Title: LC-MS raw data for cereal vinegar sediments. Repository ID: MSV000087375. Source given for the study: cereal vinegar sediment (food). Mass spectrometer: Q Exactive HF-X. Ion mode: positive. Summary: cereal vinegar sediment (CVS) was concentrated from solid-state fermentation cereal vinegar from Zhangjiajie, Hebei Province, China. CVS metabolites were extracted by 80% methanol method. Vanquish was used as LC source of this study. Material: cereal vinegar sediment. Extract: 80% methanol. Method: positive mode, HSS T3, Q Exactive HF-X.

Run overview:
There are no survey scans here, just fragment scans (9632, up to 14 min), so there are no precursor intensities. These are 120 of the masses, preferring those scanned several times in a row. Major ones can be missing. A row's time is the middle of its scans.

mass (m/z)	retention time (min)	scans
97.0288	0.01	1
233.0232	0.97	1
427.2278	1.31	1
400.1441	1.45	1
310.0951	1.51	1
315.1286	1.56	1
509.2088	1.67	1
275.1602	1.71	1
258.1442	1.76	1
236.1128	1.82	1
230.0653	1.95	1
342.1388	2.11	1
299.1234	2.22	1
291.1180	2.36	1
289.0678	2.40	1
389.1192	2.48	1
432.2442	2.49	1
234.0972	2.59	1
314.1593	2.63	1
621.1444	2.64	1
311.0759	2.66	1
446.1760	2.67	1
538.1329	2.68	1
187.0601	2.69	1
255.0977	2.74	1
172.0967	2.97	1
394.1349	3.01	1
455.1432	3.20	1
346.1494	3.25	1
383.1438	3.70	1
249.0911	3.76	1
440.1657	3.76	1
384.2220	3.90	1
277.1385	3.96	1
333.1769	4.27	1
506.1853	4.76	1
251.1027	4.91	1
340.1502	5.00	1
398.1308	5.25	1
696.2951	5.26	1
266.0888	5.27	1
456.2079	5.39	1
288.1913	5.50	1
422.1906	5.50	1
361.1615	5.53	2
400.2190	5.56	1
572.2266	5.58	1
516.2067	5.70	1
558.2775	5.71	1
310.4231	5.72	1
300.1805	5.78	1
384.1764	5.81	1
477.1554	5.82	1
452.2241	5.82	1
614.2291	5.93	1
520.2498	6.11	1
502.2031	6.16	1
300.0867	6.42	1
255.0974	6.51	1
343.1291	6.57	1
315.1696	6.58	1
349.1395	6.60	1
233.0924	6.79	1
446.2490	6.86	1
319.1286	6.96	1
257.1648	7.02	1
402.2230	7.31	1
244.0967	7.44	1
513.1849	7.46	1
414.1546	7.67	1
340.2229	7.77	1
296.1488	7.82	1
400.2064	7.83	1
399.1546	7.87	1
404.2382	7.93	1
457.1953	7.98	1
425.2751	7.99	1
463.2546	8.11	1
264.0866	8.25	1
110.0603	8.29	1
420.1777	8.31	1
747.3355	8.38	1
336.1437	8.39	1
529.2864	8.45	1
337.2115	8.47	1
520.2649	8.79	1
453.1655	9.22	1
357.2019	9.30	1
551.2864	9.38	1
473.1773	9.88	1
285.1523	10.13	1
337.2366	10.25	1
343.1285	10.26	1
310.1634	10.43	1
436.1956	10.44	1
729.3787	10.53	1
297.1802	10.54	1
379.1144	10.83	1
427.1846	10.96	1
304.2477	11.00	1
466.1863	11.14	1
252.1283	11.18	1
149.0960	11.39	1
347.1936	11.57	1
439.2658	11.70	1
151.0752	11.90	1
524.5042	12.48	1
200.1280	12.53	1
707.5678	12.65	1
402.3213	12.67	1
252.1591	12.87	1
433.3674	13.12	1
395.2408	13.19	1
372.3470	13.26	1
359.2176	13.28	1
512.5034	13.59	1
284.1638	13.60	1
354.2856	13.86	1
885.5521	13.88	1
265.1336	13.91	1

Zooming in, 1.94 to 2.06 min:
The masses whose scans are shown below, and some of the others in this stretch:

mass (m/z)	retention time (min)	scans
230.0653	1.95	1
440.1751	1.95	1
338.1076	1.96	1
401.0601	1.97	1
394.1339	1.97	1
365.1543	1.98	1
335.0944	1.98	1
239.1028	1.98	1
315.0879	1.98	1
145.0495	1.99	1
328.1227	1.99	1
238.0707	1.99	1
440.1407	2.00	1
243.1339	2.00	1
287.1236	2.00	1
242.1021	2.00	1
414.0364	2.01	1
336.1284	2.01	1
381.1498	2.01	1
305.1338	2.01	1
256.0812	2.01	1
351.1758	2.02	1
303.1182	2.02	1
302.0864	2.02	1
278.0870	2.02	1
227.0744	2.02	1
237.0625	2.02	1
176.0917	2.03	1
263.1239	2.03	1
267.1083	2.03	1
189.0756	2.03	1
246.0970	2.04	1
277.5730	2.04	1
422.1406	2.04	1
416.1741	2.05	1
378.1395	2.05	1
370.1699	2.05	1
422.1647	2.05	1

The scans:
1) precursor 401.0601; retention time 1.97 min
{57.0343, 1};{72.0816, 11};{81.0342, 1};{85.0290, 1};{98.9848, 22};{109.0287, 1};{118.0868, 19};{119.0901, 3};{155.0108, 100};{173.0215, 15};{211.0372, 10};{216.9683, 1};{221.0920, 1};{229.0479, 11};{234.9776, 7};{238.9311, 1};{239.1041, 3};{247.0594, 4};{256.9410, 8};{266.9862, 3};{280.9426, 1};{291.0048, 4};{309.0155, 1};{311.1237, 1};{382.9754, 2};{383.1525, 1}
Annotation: Tentatively bis(glycerophospho)glycerol, O=P(O)(OCC(O)CO)OCC(O)COP(=O)(O)OCC(O)CO or a related isomer (C9H22O13P2, [M+H]+).
Fragment ions:
- m/z 98.9848 H4O4P+
- m/z 155.0108 C3H8O5P+
- m/z 173.0215 C3H10O6P+
- m/z 211.0372 C6H12O6P+
- m/z 229.0479 C6H14O7P+ loss of C3H9O6P
- m/z 234.9776 C3H9O8P2+ loss of C6H14O5
- m/z 247.0594 C6H16O8P+ loss of C3H7O5P
- m/z 291.0048 C6H13O9P2+
Ranked candidates for C9H22O13P2 [M+H]+:
- bis(glycerophospho)glycerol, O=P(O)(OCC(O)CO)OCC(O)COP(=O)(O)OCC(O)CO, p=0.39
- O=P(O)(OCC(O)CO)OP(=O)(OCC(O)CO)OCC(O)CO, p=0.11
- O=P(O)(O)OCC(O)COP(=O)(O)OCC(O)COCC(O)CO (in silico), p=0.03
- something else, p=0.47

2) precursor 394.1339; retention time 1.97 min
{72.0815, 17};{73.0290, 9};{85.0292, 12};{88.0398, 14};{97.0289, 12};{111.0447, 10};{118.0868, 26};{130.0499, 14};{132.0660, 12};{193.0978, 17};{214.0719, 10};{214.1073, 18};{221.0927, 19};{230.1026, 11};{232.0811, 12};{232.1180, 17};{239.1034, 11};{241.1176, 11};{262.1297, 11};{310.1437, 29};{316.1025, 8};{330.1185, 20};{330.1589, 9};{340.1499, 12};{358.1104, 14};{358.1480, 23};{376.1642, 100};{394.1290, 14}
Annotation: Precursor loses CH2O2 + H2O to 330.1185. Fragments with one fitting formula: 132.0660 C5H10NO3+, 118.0868 C5H12NO2+, 111.0447 C6H7O2+, 97.0289 C5H5O2+, 88.0398 C3H6NO2+, 85.0292 C4H5O2+, 73.0290 C3H5O2+, 72.0815 C4H10N+. Formula: undetermined. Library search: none.

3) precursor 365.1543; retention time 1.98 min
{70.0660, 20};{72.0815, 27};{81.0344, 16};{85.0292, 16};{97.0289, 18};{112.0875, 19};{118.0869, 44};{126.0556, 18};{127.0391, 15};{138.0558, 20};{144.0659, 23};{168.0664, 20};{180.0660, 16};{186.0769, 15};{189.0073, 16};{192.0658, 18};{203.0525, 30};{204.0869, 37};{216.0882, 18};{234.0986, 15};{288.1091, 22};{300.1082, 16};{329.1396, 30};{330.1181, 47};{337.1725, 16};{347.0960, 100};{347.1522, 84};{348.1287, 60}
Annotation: Reads as calcium adduct ion (CaC14H31NO5S+).

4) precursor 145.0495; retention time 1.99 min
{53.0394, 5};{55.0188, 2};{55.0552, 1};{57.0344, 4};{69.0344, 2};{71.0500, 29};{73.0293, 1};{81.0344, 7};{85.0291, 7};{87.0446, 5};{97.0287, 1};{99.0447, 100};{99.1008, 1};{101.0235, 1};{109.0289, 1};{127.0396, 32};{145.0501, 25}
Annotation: Composition C6H9O4+; not identified further.
Fragment ions:
- m/z 53.0394 C4H5+ loss of C2H4O4
- m/z 71.0500 C4H7O+ loss of C2H2O3
- m/z 81.0344 C5H5O+ loss of CH2O2 + H2O
- m/z 85.0291 C4H5O2+ loss of C2H4O2
- m/z 87.0446 C4H7O2+ loss of C2H2O2
- m/z 99.0447 C5H7O2+ loss of CH2O2
- m/z 127.0396 C6H7O3+ loss of H2O
- m/z 145.0501 C6H9O4+ precursor

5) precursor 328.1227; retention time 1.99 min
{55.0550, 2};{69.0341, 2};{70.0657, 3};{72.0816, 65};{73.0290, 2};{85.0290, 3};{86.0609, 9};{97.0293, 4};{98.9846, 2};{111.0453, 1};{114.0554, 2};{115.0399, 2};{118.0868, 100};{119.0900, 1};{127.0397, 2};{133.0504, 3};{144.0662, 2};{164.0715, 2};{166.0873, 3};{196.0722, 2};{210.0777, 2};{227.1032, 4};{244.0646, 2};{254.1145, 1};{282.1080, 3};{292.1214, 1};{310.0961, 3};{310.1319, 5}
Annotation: Fragments with one fitting formula: 118.0868 C5H12NO2+, 86.0609 C4H8NO+, 72.0816 C4H10N+. Ranked ion formulas (unconfirmed): C11H22NO10+, score 0.21. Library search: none.

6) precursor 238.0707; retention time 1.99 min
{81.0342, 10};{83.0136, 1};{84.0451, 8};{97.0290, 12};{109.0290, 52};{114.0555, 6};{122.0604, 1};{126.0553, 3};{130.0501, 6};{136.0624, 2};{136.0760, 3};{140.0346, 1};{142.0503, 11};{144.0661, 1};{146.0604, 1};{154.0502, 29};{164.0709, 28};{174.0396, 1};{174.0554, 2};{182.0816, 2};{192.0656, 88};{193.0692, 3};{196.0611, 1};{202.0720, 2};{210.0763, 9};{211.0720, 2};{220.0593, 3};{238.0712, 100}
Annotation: Composition C11H12NO5+; not identified further. Possibly formed in the source.
Fragment ions:
- m/z 81.0342 C5H5O+ loss of C6H7NO4
- m/z 84.0451 C4H6NO+ loss of C7H6O4
- m/z 97.0290 C5H5O2+ loss of C6H7NO3
- m/z 109.0290 C6H5O2+ loss of C5H7NO3
- m/z 114.0555 C5H8NO2+ loss of C6H4O3
- m/z 130.0501 C5H8NO3+ loss of C6H4O2
- m/z 142.0503 C6H8NO3+ loss of C5H4O2
- m/z 154.0502 C7H8NO3+ loss of C4H4O2
- m/z 164.0709 C9H10NO2+ loss of C2H2O3
- m/z 192.0656 C10H10NO3+ loss of CH2O2
- m/z 210.0763 C10H12NO4+ loss of CO
- m/z 238.0712 C11H12NO5+ precursor

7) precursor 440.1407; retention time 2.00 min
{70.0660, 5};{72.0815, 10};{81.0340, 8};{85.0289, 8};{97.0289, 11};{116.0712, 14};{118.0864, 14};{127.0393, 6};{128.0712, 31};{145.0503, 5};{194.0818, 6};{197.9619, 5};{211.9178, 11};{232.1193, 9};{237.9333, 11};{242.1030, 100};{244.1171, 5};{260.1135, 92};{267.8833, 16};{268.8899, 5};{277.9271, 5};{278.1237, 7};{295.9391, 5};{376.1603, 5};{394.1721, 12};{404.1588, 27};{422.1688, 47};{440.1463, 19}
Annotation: Fragments with one fitting formula: 145.0503 C6H9O4+, 128.0712 C6H10NO2+, 127.0393 C6H7O3+, 118.0864 C5H12NO2+, 116.0712 C5H10NO2+, 97.0289 C5H5O2+, 85.0289 C4H5O2+, 81.0340 C5H5O+, 72.0815 C4H10N+. Formula: undetermined. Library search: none.

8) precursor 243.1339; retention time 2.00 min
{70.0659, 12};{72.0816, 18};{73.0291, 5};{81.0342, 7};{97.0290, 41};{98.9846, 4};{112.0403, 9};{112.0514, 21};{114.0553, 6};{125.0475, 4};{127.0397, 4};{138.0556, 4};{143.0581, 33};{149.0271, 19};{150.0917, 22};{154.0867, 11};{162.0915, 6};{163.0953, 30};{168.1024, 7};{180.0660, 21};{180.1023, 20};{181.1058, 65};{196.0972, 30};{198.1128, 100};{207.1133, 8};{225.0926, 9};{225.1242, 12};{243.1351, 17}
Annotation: Composition C11H19N2O4+; not identified further.
Fragment ions:
- m/z 70.0659 C4H8N+ loss of C7H11NO4
- m/z 72.0816 C4H10N+ loss of C7H9NO4
- m/z 73.0291 C3H5O2+ loss of C8H14N2O2
- m/z 81.0342 C5H5O+ loss of C6H14N2O3
- m/z 97.0290 C5H5O2+ loss of C6H14N2O2
- m/z 112.0403 C5H6NO2+ loss of C6H13NO2
- m/z 127.0397 C6H7O3+ loss of C5H12N2O
- m/z 138.0556 C7H8NO2+ loss of C4H11NO2
- m/z 150.0917 C9H12NO+ loss of C2H7NO3
- m/z 154.0867 C8H12NO2+ loss of C3H7NO2
- m/z 162.0915 C10H12NO+
- m/z 168.1024 C9H14NO2+ loss of C2H5NO2
- m/z 180.0660 C9H10NO3+
- m/z 180.1023 C10H14NO2+ loss of CH5NO2
- m/z 196.0972 C10H14NO3+ loss of CH5NO
- m/z 198.1128 C10H16NO3+ loss of CH3NO
- m/z 207.1133 C11H15N2O2+ loss of 2 H2O
- m/z 225.1242 C11H17N2O3+ loss of H2O
- m/z 243.1351 C11H19N2O4+ precursor

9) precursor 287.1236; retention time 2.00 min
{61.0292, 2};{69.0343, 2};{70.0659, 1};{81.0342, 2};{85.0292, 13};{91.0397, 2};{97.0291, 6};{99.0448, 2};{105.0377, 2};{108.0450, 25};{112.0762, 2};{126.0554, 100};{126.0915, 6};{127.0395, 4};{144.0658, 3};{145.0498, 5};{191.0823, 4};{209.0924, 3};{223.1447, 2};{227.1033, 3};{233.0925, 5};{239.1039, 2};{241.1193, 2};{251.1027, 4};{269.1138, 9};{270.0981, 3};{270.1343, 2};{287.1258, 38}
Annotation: Composition C12H19N2O6+; not identified further.
Fragment ions:
- m/z 85.0292 C4H5O2+
- m/z 97.0291 C5H5O2+ loss of C7H14N2O4
- m/z 108.0450 C6H6NO+ loss of C6H13NO5
- m/z 126.0554 C6H8NO2+ loss of C6H11NO4
- m/z 126.0915 C7H12NO+ loss of C5H7NO5
- m/z 127.0395 C6H7O3+ loss of C6H12N2O3
- m/z 145.0498 C6H9O4+ loss of C6H10N2O2
- m/z 191.0823 C10H11N2O2+
- m/z 233.0925 C12H13N2O3+ loss of 3 H2O
- m/z 269.1138 C12H17N2O5+ loss of H2O
- m/z 287.1258 C12H19N2O6+ precursor

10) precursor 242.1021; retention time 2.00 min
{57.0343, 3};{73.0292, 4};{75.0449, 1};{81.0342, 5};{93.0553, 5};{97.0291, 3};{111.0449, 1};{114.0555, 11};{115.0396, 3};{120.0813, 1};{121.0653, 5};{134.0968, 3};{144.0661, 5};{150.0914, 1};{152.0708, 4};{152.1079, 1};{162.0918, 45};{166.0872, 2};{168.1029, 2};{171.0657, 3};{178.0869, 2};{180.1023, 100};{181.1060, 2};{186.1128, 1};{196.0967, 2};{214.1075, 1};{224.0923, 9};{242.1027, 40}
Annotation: Composition C11H16NO5+; not identified further.
Fragment ions:
- m/z 81.0342 C5H5O+ loss of C6H11NO4
- m/z 93.0553 C3H9O3+ loss of C8H7NO2
- m/z 114.0555 C5H8NO2+ loss of C6H8O3
- m/z 121.0653 C8H9O+ loss of C3H7NO4
- m/z 144.0661 C6H10NO3+ loss of C5H6O2
- m/z 152.0708 C8H10NO2+ loss of C3H6O3
- m/z 162.0918 C10H12NO+ loss of CH4O4
- m/z 180.1023 C10H14NO2+ loss of CH2O3
- m/z 224.0923 C11H14NO4+ loss of H2O
- m/z 242.1027 C11H16NO5+ precursor

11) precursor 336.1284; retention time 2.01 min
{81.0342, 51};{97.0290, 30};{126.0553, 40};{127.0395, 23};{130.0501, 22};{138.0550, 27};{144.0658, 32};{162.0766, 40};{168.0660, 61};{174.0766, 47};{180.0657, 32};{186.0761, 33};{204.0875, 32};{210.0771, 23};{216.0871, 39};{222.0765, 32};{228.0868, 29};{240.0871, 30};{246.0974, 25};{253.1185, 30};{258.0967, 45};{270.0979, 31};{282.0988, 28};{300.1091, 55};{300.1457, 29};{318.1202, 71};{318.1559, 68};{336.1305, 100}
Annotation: Composition C13H22NO9+; not identified further.
Fragment ions:
- m/z 81.0342 C5H5O+
- m/z 97.0290 C5H5O2+
- m/z 126.0553 C6H8NO2+
- m/z 127.0395 C6H7O3+
- m/z 130.0501 C5H8NO3+
- m/z 138.0550 C7H8NO2+ loss of C6H14O7
- m/z 144.0658 C6H10NO3+ loss of C7H12O6
- m/z 162.0766 C6H12NO4+ loss of C7H10O5
- m/z 168.0660 C8H10NO3+ loss of C5H12O6
- m/z 174.0766 C7H12NO4+ loss of C6H10O5
- m/z 180.0657 C9H10NO3+
- m/z 186.0761 C8H12NO4+ loss of C5H10O5
- m/z 204.0875 C8H14NO5+ loss of C5H8O4
- m/z 210.0771 C10H12NO4+
- m/z 216.0871 C9H14NO5+ loss of C4H8O4
- m/z 222.0765 C11H12NO4+
- m/z 228.0868 C10H14NO5+ loss of C3H8O4
- m/z 240.0871 C11H14NO5+
- m/z 246.0974 C10H16NO6+ loss of C3H6O3
- m/z 270.0979 C12H16NO6+
- m/z 282.0988 C13H16NO6+ loss of 3 H2O
- m/z 300.1091 C13H18NO7+ loss of 2 H2O
- m/z 318.1202 C13H20NO8+ loss of H2O
- m/z 336.1305 C13H22NO9+ precursor

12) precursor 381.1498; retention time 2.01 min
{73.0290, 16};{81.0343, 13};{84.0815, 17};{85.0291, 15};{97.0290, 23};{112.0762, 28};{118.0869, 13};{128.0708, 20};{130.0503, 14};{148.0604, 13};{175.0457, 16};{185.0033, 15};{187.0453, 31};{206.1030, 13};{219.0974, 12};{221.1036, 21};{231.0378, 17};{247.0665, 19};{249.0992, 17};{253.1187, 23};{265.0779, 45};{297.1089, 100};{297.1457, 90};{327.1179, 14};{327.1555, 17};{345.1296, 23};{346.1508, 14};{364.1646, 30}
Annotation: C14H25N2O10+; most likely C14H24N2O10 as [M+H]+. No structure assigned.
Fragment ions:
- m/z 73.0290 C3H5O2+
- m/z 81.0343 C5H5O+
- m/z 84.0815 C5H10N+
- m/z 85.0291 C4H5O2+
- m/z 97.0290 C5H5O2+
- m/z 112.0762 C6H10NO+
- m/z 118.0869 C5H12NO2+
- m/z 128.0708 C6H10NO2+
- m/z 130.0503 C5H8NO3+
- m/z 148.0604 C5H10NO4+
- m/z 187.0453 C4H11O8+ loss of C10H14N2O2
- m/z 206.1030 C8H16NO5+ loss of C6H9NO5
- m/z 221.1036 C9H17O6+ loss of C5H8N2O4
- m/z 231.0378 C8H9NO7+•
- m/z 247.0665 C6H15O10+ loss of C8H10N2
- m/z 253.1187 C12H17N2O4+
- m/z 297.1089 C13H17N2O6+

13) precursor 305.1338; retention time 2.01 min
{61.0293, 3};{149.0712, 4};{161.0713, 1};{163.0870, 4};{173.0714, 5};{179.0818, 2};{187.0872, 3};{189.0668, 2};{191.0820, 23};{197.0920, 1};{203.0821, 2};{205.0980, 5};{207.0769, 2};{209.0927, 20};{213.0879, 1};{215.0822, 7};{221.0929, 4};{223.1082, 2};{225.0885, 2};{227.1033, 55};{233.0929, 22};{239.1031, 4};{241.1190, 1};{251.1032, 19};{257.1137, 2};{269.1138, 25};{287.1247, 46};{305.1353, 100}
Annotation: Composition C12H21N2O7+; not identified further.
Fragment ions:
- m/z 61.0293 C2H5O2+
- m/z 149.0712 C8H9N2O+
- m/z 163.0870 C9H11N2O+
- m/z 173.0714 C10H9N2O+
- m/z 179.0818 C9H11N2O2+
- m/z 187.0872 C11H11N2O+
- m/z 191.0820 C10H11N2O2+
- m/z 205.0980 C11H13N2O2+
- m/z 207.0769 C10H11N2O3+
- m/z 209.0927 C10H13N2O3+
- m/z 215.0822 C12H11N2O2+
- m/z 221.0929 C11H13N2O3+
- m/z 227.1033 C10H15N2O4+ loss of C2H6O3
- m/z 233.0929 C12H13N2O3+
- m/z 239.1031 C11H15N2O4+
- m/z 251.1032 C12H15N2O4+ loss of 3 H2O
- m/z 269.1138 C12H17N2O5+ loss of 2 H2O
- m/z 287.1247 C12H19N2O6+ loss of H2O
- m/z 305.1353 C12H21N2O7+ precursor

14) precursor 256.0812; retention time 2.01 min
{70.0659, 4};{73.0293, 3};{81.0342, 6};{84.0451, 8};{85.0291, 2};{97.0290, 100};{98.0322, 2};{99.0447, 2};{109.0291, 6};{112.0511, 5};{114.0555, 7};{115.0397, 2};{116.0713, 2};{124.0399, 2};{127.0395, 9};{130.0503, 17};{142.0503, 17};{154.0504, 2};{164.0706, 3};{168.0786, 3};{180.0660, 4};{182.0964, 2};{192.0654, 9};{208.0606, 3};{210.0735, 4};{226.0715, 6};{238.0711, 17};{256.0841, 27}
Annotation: Composition C11H14NO6+; not identified further.
Fragment ions:
- m/z 70.0659 C4H8N+ loss of C7H6O6
- m/z 81.0342 C5H5O+ loss of C6H9NO5
- m/z 84.0451 C4H6NO+ loss of C7H8O5
- m/z 97.0290 C5H5O2+ loss of C6H9NO4
- m/z 109.0291 C6H5O2+ loss of C5H9NO4
- m/z 114.0555 C5H8NO2+ loss of C6H6O4
- m/z 127.0395 C6H7O3+ loss of C5H7NO3
- m/z 130.0503 C5H8NO3+ loss of C6H6O3
- m/z 142.0503 C6H8NO3+ loss of C5H6O3
- m/z 226.0715 C10H12NO5+ loss of CH2O
- m/z 256.0841 C11H14NO6+ precursor

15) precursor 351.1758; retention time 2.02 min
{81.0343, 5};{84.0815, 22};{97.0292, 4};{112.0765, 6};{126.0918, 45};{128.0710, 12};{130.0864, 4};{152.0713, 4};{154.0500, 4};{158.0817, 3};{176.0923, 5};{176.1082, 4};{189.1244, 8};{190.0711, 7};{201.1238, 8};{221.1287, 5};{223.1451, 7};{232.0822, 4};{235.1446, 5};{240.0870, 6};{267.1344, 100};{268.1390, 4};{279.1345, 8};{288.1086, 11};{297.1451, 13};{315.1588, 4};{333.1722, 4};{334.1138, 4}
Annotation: Composition C14H27N2O8+; not identified further.
Fragment ions:
- m/z 81.0343 C5H5O+
- m/z 84.0815 C5H10N+
- m/z 112.0765 C6H10NO+
- m/z 126.0918 C7H12NO+
- m/z 128.0710 C6H10NO2+
- m/z 130.0864 C6H12NO2+
- m/z 176.0923 C7H14NO4+ loss of C7H13NO4
- m/z 189.1244 C8H17N2O3+ loss of C6H10O5
- m/z 190.0711 C7H12NO5+ loss of C7H15NO3
- m/z 201.1238 C9H17N2O3+ loss of C5H10O5
- m/z 221.1287 C12H17N2O2+
- m/z 223.1451 C12H19N2O2+
- m/z 232.0822 C9H14NO6+ loss of C5H13NO2
- m/z 235.1446 C13H19N2O2+
- m/z 240.0870 C11H14NO5+
- m/z 267.1344 C13H19N2O4+
- m/z 279.1345 C14H19N2O4+
- m/z 288.1086 C12H18NO7+
- m/z 297.1451 C14H21N2O5+ loss of 3 H2O

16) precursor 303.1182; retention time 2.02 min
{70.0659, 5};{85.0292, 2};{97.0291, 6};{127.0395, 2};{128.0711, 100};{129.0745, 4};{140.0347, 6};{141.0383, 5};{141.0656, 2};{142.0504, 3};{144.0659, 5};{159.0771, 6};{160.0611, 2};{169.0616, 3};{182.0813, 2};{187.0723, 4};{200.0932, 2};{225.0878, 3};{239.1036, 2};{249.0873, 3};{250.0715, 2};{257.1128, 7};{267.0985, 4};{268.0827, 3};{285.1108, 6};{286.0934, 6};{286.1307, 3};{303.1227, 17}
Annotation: Composition C12H19N2O7+; not identified further. Class: Carboxylic acids and derivatives.
Fragment ions:
- m/z 70.0659 C4H8N+
- m/z 97.0291 C5H5O2+
- m/z 128.0711 C6H10NO2+ loss of C6H9NO5
- m/z 140.0347 C6H6NO3+ loss of C6H13NO4
- m/z 144.0659 C6H10NO3+ loss of C6H9NO4
- m/z 159.0771 C6H11N2O3+ loss of C6H8O4
- m/z 286.0934 C12H16NO7+ loss of NH3
- m/z 303.1227 C12H19N2O7+ precursor

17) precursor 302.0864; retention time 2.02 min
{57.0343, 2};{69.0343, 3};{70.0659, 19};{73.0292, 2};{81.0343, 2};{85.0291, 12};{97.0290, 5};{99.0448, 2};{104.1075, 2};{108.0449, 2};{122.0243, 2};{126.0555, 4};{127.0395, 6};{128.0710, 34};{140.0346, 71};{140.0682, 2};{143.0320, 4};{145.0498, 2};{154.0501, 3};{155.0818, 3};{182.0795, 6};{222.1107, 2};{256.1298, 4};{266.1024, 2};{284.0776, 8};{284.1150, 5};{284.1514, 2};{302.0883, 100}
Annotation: Composition C12H16NO8+; not identified further.
Fragment ions:
- m/z 70.0659 C4H8N+
- m/z 85.0291 C4H5O2+
- m/z 97.0290 C5H5O2+
- m/z 126.0555 C6H8NO2+ loss of C6H8O6
- m/z 127.0395 C6H7O3+ loss of C6H9NO5
- m/z 128.0710 C6H10NO2+ loss of C6H6O6
- m/z 140.0346 C6H6NO3+ loss of C6H10O5
- m/z 154.0501 C7H8NO3+ loss of C5H8O5
- m/z 284.0776 C12H14NO7+ loss of H2O
- m/z 302.0883 C12H16NO8+ precursor

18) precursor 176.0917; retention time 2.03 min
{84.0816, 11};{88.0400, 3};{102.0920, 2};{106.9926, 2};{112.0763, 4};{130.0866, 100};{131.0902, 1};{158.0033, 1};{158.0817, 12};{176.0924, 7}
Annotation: Composition C7H14NO4+; not identified further. Class: Carboxylic acids and derivatives.
Fragment ions:
- m/z 84.0816 C5H10N+ loss of C2H4O4
- m/z 112.0763 C6H10NO+ loss of CH2O2 + H2O
- m/z 130.0866 C6H12NO2+ loss of CH2O2
- m/z 158.0817 C7H12NO3+ loss of H2O
- m/z 176.0924 C7H14NO4+ precursor

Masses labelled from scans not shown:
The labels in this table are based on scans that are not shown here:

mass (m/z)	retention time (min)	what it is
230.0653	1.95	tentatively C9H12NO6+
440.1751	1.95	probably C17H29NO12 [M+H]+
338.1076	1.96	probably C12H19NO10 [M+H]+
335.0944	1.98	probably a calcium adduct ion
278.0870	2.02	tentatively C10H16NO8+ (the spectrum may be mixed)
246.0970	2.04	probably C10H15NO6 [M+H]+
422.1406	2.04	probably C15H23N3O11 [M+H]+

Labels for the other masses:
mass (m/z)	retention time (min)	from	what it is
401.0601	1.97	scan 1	tentatively bis(glycerophospho)glycerol or an isomer, C9H22O13P2 [M+H]+
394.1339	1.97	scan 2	not assigned
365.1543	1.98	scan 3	probably a calcium adduct ion
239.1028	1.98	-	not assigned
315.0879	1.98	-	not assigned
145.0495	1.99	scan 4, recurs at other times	C6H9O4+ (perhaps background, or a peak's tail)
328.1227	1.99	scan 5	not assigned
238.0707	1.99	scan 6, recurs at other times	C11H12NO5+ (perhaps background, or a peak's tail)
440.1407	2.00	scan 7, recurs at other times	not assigned (perhaps background, or a peak's tail)
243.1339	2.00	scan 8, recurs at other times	C11H19N2O4+ (perhaps background, or a peak's tail)
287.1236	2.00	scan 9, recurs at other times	C12H19N2O6+ (perhaps background, or a peak's tail)
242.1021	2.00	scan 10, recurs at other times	C11H16NO5+ (perhaps background, or a peak's tail)
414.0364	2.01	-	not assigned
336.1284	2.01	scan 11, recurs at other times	C13H22NO9+ (perhaps background, or a peak's tail)
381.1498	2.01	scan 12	probably C14H24N2O10 [M+H]+
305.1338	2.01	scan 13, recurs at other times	C12H21N2O7+ (perhaps background, or a peak's tail)
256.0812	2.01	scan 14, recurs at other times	C11H14NO6+ (perhaps background, or a peak's tail)
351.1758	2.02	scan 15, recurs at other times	C14H27N2O8+ (perhaps background, or a peak's tail)
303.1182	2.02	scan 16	C12H19N2O7+
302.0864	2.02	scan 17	C12H16NO8+
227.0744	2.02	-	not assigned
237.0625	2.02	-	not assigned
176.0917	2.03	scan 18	C7H14NO4+
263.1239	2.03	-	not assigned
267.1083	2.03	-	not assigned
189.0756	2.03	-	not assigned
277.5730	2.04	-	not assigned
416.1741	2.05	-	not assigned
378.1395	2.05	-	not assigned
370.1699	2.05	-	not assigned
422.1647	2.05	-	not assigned